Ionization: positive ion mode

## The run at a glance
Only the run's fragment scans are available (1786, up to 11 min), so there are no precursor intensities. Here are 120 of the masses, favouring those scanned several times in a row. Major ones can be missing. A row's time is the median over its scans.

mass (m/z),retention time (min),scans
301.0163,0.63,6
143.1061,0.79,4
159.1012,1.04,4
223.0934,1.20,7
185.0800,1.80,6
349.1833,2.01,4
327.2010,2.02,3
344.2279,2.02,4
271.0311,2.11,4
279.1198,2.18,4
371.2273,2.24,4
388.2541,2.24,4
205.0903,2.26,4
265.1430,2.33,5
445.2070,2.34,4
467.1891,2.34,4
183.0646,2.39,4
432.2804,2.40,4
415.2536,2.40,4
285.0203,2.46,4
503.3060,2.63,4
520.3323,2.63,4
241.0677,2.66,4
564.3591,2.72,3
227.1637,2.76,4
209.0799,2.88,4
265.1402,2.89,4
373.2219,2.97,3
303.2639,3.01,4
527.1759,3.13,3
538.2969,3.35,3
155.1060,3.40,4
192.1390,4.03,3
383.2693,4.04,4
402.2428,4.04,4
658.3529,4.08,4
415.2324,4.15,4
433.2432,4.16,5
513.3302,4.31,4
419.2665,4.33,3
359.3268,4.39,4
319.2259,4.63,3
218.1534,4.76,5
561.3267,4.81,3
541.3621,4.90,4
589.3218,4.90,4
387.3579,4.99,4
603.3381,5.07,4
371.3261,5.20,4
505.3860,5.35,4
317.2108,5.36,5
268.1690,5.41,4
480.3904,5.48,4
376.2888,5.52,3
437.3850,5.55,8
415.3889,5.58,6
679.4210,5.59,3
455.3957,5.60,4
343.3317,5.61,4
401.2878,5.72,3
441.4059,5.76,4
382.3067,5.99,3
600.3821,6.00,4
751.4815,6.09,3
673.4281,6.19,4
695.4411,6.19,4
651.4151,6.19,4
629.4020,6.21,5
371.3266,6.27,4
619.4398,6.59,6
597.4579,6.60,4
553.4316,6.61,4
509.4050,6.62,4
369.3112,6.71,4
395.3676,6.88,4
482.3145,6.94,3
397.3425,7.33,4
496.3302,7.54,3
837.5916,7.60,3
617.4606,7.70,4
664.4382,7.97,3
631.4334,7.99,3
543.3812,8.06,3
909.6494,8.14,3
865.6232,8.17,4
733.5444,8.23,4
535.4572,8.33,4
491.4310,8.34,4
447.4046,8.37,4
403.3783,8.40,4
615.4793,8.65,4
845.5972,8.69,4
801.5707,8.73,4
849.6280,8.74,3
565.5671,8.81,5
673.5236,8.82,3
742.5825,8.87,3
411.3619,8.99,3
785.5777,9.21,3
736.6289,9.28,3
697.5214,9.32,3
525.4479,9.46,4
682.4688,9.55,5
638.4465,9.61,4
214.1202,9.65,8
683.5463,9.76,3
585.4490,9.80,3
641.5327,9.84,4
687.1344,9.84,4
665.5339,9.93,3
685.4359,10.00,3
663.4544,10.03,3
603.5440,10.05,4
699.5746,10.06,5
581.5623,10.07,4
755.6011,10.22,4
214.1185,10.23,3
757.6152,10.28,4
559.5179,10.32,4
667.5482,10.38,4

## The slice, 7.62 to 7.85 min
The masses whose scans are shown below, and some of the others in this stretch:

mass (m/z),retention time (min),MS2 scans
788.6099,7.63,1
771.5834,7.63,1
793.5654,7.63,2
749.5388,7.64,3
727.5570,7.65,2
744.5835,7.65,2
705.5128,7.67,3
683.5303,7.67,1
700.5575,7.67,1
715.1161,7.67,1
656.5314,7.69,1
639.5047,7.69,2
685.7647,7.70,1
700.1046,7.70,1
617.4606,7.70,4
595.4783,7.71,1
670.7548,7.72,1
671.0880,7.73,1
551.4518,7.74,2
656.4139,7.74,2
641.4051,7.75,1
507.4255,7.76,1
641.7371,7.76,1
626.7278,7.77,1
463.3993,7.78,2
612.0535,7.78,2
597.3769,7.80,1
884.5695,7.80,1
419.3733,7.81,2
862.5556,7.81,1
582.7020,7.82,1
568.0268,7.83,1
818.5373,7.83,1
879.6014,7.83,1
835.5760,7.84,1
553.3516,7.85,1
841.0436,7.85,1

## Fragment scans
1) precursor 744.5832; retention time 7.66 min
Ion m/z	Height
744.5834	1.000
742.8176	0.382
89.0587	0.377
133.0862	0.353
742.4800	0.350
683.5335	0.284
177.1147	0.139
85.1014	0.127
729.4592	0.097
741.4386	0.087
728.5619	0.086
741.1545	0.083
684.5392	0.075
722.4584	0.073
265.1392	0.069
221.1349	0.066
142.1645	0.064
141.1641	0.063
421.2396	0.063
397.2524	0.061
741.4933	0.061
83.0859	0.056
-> Best ion formula, uncertain: C38H82NO12+.

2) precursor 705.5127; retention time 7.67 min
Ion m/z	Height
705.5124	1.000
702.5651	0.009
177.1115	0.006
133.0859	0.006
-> Best ion formula, uncertain: C36H74NaO11+. This ion alone may not settle the call.
Assigned peaks: 133.0859: C6H13O3+; 705.5124: C36H74NaO11+ precursor

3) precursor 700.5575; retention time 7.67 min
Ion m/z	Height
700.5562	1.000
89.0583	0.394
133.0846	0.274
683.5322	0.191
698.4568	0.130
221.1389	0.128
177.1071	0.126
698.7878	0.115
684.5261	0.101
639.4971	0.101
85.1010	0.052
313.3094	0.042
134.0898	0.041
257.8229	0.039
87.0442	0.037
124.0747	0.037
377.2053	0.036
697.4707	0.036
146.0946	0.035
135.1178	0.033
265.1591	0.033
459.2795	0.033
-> Best ion formula, uncertain: C36H78NO11+.
Assigned peaks: 85.1010: C6H13+; 87.0442: C4H7O2+; 89.0583: C4H9O2+; 133.0846: C6H13O3+; 221.1389: C13H19NO2+•; 313.3094: C20H41O2+; 459.2795: C20H43O11+; 700.5562: C36H78NO11+ precursor

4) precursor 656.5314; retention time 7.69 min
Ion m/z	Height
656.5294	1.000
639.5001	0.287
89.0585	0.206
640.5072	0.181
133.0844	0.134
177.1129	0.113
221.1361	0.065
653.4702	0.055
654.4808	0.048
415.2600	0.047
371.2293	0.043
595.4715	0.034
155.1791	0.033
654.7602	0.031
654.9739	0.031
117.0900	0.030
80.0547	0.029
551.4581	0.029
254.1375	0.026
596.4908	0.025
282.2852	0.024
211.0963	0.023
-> Best ion formula, uncertain: C34H74NO10+.
Assigned peaks: 117.0900: C6H13O2+; 155.1791: C11H23+; 211.0963: C11H15O4+; 254.1375: C13H20NO4+; 639.5001: C34H71O10+; 656.5294: C34H74NO10+ precursor

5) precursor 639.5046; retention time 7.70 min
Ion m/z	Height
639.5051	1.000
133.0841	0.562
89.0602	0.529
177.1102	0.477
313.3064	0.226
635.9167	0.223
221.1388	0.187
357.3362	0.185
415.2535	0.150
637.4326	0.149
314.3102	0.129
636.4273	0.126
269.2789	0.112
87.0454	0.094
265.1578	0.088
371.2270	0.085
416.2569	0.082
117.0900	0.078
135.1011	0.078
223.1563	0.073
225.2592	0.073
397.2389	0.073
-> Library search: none. Formula: undetermined. Low-mass fragments fit 135.1011 C6H15O3+.

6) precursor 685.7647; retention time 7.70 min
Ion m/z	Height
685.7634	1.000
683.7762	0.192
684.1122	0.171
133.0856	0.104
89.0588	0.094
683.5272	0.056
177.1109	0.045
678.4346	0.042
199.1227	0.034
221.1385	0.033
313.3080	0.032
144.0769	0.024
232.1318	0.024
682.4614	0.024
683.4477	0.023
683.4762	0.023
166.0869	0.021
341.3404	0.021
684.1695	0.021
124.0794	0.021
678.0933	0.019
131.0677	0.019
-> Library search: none. Formula: undetermined. Low-mass fragments fit 133.0856 C6H13O3+, 89.0588 C4H9O2+. Possible markers: 133.0856 (polyethylene glycol unit), 89.0588 (polyethylene glycol unit).

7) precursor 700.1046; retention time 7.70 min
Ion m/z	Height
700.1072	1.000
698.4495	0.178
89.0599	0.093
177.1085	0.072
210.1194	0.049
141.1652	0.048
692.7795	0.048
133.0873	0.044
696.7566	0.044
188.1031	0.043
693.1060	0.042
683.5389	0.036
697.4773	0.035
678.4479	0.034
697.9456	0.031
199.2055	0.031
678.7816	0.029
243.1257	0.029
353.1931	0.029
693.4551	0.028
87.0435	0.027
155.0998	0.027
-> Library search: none. Formula: undetermined. Low-mass fragments fit 89.0599 C4H9O2+, 87.0435 C4H7O2+. Possible markers: 89.0599 (polyethylene glycol unit).

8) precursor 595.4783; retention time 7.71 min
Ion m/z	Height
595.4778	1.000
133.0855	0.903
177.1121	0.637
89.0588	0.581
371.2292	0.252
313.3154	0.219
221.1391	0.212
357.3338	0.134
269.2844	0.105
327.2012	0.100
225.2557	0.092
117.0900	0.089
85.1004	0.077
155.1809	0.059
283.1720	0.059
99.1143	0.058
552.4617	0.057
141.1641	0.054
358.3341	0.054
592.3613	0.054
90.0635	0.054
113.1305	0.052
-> Likely formula C32H66O9 ([M+H]+, ion C32H67O9+). Likely class: Organooxygen compounds.
Ranked candidates for C32H66O9 [M+H]+: CCCCCCCCCCCCCCCCOCCOCCOCCOCCOCCOCCOCCOCCO, p=0.35; not listed, p=0.65
Assigned peaks: 85.1004: C6H13+; 117.0900: C6H13O2+; 225.2557: C16H33+; 357.3338: C22H45O3+; 595.4778: C32H67O9+ precursor

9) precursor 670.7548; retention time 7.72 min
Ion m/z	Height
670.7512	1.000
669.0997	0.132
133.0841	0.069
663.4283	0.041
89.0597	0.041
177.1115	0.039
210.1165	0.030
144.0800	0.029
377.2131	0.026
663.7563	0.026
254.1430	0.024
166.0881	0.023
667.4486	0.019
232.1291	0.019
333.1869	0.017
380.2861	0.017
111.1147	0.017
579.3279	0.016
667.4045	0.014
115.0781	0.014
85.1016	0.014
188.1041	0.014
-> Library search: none. Formula: undetermined. Low-mass fragments fit 144.0800 C10H10N+, 89.0597 C4H9O2+. Possible markers: 89.0597 (polyethylene glycol unit).

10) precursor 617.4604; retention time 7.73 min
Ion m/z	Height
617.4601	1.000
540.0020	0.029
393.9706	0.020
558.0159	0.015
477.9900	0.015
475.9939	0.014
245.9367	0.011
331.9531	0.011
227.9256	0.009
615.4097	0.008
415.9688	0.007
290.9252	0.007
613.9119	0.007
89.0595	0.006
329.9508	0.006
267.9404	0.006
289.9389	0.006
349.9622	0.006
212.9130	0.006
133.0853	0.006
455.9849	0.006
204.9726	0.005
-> Elutes with scan 8, and the two masses fit one molecule, C32H66O9, as [M+H]+ there and [M+Na]+ here. That would make the ion C32H66NaO9+.

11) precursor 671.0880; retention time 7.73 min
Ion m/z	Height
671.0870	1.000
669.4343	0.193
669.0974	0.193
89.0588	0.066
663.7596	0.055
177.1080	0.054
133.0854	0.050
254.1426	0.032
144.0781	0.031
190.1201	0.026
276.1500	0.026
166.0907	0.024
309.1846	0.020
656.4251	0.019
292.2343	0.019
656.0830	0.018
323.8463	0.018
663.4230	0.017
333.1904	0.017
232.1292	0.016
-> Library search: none. Formula: undetermined. Low-mass fragments fit 133.0854 C6H13O3+, 89.0588 C4H9O2+. Possible markers: 133.0854 (polyethylene glycol unit), 89.0588 (polyethylene glycol unit).

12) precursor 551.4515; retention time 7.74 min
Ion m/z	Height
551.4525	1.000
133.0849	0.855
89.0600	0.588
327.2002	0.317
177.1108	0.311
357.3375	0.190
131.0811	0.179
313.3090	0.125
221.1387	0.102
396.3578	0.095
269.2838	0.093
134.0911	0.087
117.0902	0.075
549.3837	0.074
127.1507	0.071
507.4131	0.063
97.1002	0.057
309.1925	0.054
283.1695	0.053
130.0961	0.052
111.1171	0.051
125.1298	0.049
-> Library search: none. Formula: undetermined. Low-mass fragments fit 131.0811 C5H11N2O2+, 130.0961 C5H12N3O+, 117.0902 C6H13O2+, 97.1002 C7H13+.

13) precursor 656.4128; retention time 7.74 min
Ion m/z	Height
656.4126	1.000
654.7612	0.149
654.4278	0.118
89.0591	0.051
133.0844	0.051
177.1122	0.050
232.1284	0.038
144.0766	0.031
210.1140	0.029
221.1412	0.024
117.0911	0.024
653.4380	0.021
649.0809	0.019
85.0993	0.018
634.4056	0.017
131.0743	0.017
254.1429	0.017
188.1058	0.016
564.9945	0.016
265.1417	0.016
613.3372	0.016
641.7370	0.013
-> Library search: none. Formula: undetermined. Low-mass fragments fit 117.0911 C6H13O2+, 89.0591 C4H9O2+. Possible markers: 89.0591 (polyethylene glycol unit).

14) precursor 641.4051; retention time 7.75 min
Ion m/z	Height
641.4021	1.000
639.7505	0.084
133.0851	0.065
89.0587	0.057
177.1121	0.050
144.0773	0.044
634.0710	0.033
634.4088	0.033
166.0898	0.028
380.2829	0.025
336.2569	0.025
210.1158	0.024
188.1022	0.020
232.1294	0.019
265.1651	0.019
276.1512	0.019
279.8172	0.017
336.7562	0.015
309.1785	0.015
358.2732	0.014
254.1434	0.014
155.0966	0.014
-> Best ion formula, uncertain: C36H58NaO8+. This scan alone may not settle the call.

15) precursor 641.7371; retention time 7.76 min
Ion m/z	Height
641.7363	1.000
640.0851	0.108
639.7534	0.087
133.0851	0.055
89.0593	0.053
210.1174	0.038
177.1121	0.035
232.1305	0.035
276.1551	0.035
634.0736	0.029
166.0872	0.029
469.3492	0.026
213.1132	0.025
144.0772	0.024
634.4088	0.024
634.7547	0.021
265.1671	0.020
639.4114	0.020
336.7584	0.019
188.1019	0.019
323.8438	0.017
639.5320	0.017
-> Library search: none. Formula: undetermined. Low-mass fragments fit 133.0851 C6H13O3+, 89.0593 C4H9O2+. Possible markers: 133.0851 (polyethylene glycol unit), 89.0593 (polyethylene glycol unit).

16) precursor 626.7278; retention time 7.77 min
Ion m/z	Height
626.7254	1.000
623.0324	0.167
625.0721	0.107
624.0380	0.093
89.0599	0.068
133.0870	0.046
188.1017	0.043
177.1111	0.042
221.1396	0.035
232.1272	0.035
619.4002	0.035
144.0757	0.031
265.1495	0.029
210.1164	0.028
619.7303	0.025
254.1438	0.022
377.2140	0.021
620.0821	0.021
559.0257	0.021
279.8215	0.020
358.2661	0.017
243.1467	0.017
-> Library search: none. Formula: undetermined. Low-mass fragments fit 144.0757 C5H10N3O2+, 89.0599 C4H9O2+. Possible markers: 89.0599 (polyethylene glycol unit).

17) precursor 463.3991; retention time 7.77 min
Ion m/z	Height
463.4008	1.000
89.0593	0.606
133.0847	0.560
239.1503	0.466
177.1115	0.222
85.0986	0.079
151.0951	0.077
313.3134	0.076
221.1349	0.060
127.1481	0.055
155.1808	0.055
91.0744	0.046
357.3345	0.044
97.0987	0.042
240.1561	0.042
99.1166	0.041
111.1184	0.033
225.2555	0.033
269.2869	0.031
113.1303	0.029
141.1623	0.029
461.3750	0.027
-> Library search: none. Formula: undetermined. Low-mass fragments fit 127.1481 C9H19+, 99.1166 C7H15+, 91.0744 C4H11O2+, 89.0593 C4H9O2+. Possible markers: 89.0593 (polyethylene glycol unit).

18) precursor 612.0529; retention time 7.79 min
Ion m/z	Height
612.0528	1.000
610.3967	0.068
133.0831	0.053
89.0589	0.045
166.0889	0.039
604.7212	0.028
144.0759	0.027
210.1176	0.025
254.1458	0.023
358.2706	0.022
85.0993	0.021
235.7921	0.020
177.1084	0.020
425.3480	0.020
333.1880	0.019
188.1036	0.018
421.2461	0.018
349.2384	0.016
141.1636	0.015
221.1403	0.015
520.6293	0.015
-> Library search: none. Formula: undetermined. Low-mass fragments fit 144.0759 C5H10N3O2+, 141.1636 C10H21+, 89.0589 C4H9O2+. Possible markers: 89.0589 (polyethylene glycol unit).

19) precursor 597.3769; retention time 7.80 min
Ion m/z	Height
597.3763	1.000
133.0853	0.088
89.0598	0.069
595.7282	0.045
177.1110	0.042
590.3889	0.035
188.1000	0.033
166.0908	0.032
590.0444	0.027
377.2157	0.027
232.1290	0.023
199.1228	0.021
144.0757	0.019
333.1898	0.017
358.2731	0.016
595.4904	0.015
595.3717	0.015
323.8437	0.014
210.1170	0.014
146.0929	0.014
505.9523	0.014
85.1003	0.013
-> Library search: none. Formula: undetermined. Low-mass fragments fit 144.0757 C5H10N3O2+, 133.0853 C6H13O3+, 89.0598 C4H9O2+, 85.1003 C6H13+. Possible markers: 133.0853 (polyethylene glycol unit), 89.0598 (polyethylene glycol unit).

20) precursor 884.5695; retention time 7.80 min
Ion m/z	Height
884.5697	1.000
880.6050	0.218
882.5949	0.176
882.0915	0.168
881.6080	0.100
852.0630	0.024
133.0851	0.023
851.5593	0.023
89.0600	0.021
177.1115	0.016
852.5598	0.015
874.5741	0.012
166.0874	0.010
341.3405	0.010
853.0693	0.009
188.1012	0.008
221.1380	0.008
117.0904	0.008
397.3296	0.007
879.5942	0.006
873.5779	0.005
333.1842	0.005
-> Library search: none. Formula: undetermined. Low-mass fragments fit 133.0851 C6H13O3+, 89.0600 C4H9O2+.

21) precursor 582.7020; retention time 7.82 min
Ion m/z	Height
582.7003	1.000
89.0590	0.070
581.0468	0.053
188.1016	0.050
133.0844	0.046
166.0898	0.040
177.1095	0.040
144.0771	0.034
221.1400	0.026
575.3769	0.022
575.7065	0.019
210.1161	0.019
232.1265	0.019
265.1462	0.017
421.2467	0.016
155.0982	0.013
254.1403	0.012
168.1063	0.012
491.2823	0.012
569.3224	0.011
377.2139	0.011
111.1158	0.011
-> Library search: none. Formula: undetermined. Low-mass fragments fit 111.1158 C8H15+, 89.0590 C4H9O2+. Possible markers: 89.0590 (polyethylene glycol unit).

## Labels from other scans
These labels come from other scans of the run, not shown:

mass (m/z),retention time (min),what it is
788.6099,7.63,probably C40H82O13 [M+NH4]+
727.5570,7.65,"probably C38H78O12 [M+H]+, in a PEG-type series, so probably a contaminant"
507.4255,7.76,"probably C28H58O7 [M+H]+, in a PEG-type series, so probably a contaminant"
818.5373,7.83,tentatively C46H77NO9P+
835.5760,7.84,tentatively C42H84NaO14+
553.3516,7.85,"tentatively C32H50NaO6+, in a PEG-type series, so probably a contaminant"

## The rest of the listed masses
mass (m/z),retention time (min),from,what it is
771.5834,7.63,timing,probably [M+H]+ of the molecule that gives 788.6099 (C40H82O13)
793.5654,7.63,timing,probably [M+Na]+ of the molecule that gives 788.6099 (C40H82O13)
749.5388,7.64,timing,"probably [M+Na]+ of the molecule that gives 727.5570 (C38H78O12), in a PEG-type series, so probably a contaminant"
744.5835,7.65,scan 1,tentatively C38H82NO12+
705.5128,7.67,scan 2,tentatively C36H74NaO11+
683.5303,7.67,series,"probably a PEG-type polymer or detergent, one of a series 44.026 Da apart in neutral mass"
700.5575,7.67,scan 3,tentatively C36H78NO11+
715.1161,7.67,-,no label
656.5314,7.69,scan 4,tentatively C34H74NO10+
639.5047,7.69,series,"probably a PEG-type polymer or detergent, one of a series 44.026 Da apart in neutral mass"
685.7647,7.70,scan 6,no label
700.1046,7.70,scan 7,no label
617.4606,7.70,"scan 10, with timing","probably [M+Na]+ of the molecule that gives 595.4783 (C32H66O9), in a PEG-type series, so probably a contaminant"
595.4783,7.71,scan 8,"probably C32H66O9 [M+H]+, in a PEG-type series, so probably a contaminant"
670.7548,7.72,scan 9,no label
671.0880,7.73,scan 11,no label
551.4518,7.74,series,"probably a PEG-type polymer or detergent, one of a series 44.026 Da apart in neutral mass"
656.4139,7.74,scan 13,no label
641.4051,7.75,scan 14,"tentatively C36H58NaO8+, in a PEG-type series, so probably a contaminant"
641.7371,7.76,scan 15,no label
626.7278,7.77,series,"probably a PEG-type polymer or detergent, one of a series 44.026 Da apart in neutral mass"
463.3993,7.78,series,"probably a PEG-type polymer or detergent, one of a series 44.026 Da apart in neutral mass"
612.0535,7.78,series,"probably a PEG-type polymer or detergent, one of a series 44.026 Da apart in neutral mass"
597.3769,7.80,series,"probably a PEG-type polymer or detergent, one of a series 44.026 Da apart in neutral mass"
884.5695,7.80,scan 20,no label
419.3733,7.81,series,"probably a PEG-type polymer or detergent, one of a series 44.026 Da apart in neutral mass"
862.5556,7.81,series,"probably a PEG-type polymer or detergent, one of a series 44.026 Da apart in neutral mass"
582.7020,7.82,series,"probably a PEG-type polymer or detergent, one of a series 44.026 Da apart in neutral mass"
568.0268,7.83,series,"probably a PEG-type polymer or detergent, one of a series 44.026 Da apart in neutral mass"
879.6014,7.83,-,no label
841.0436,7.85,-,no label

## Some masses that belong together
- At 7.63 min, 3 masses probably come from one molecule, C40H82O13: 788.6099 [M+NH4]+, 771.5834 [M+H]+ and 793.5654 [M+Na]+.
- At 7.65 min, 2 masses probably come from one molecule, C38H78O12, in a PEG-type series, so probably a contaminant: 727.5570 [M+H]+ and 749.5388 [M+Na]+.
- At 7.71 min, 2 masses probably come from one molecule, C32H66O9, in a PEG-type series, so probably a contaminant: 595.4783 [M+H]+ and 617.4606 [M+Na]+.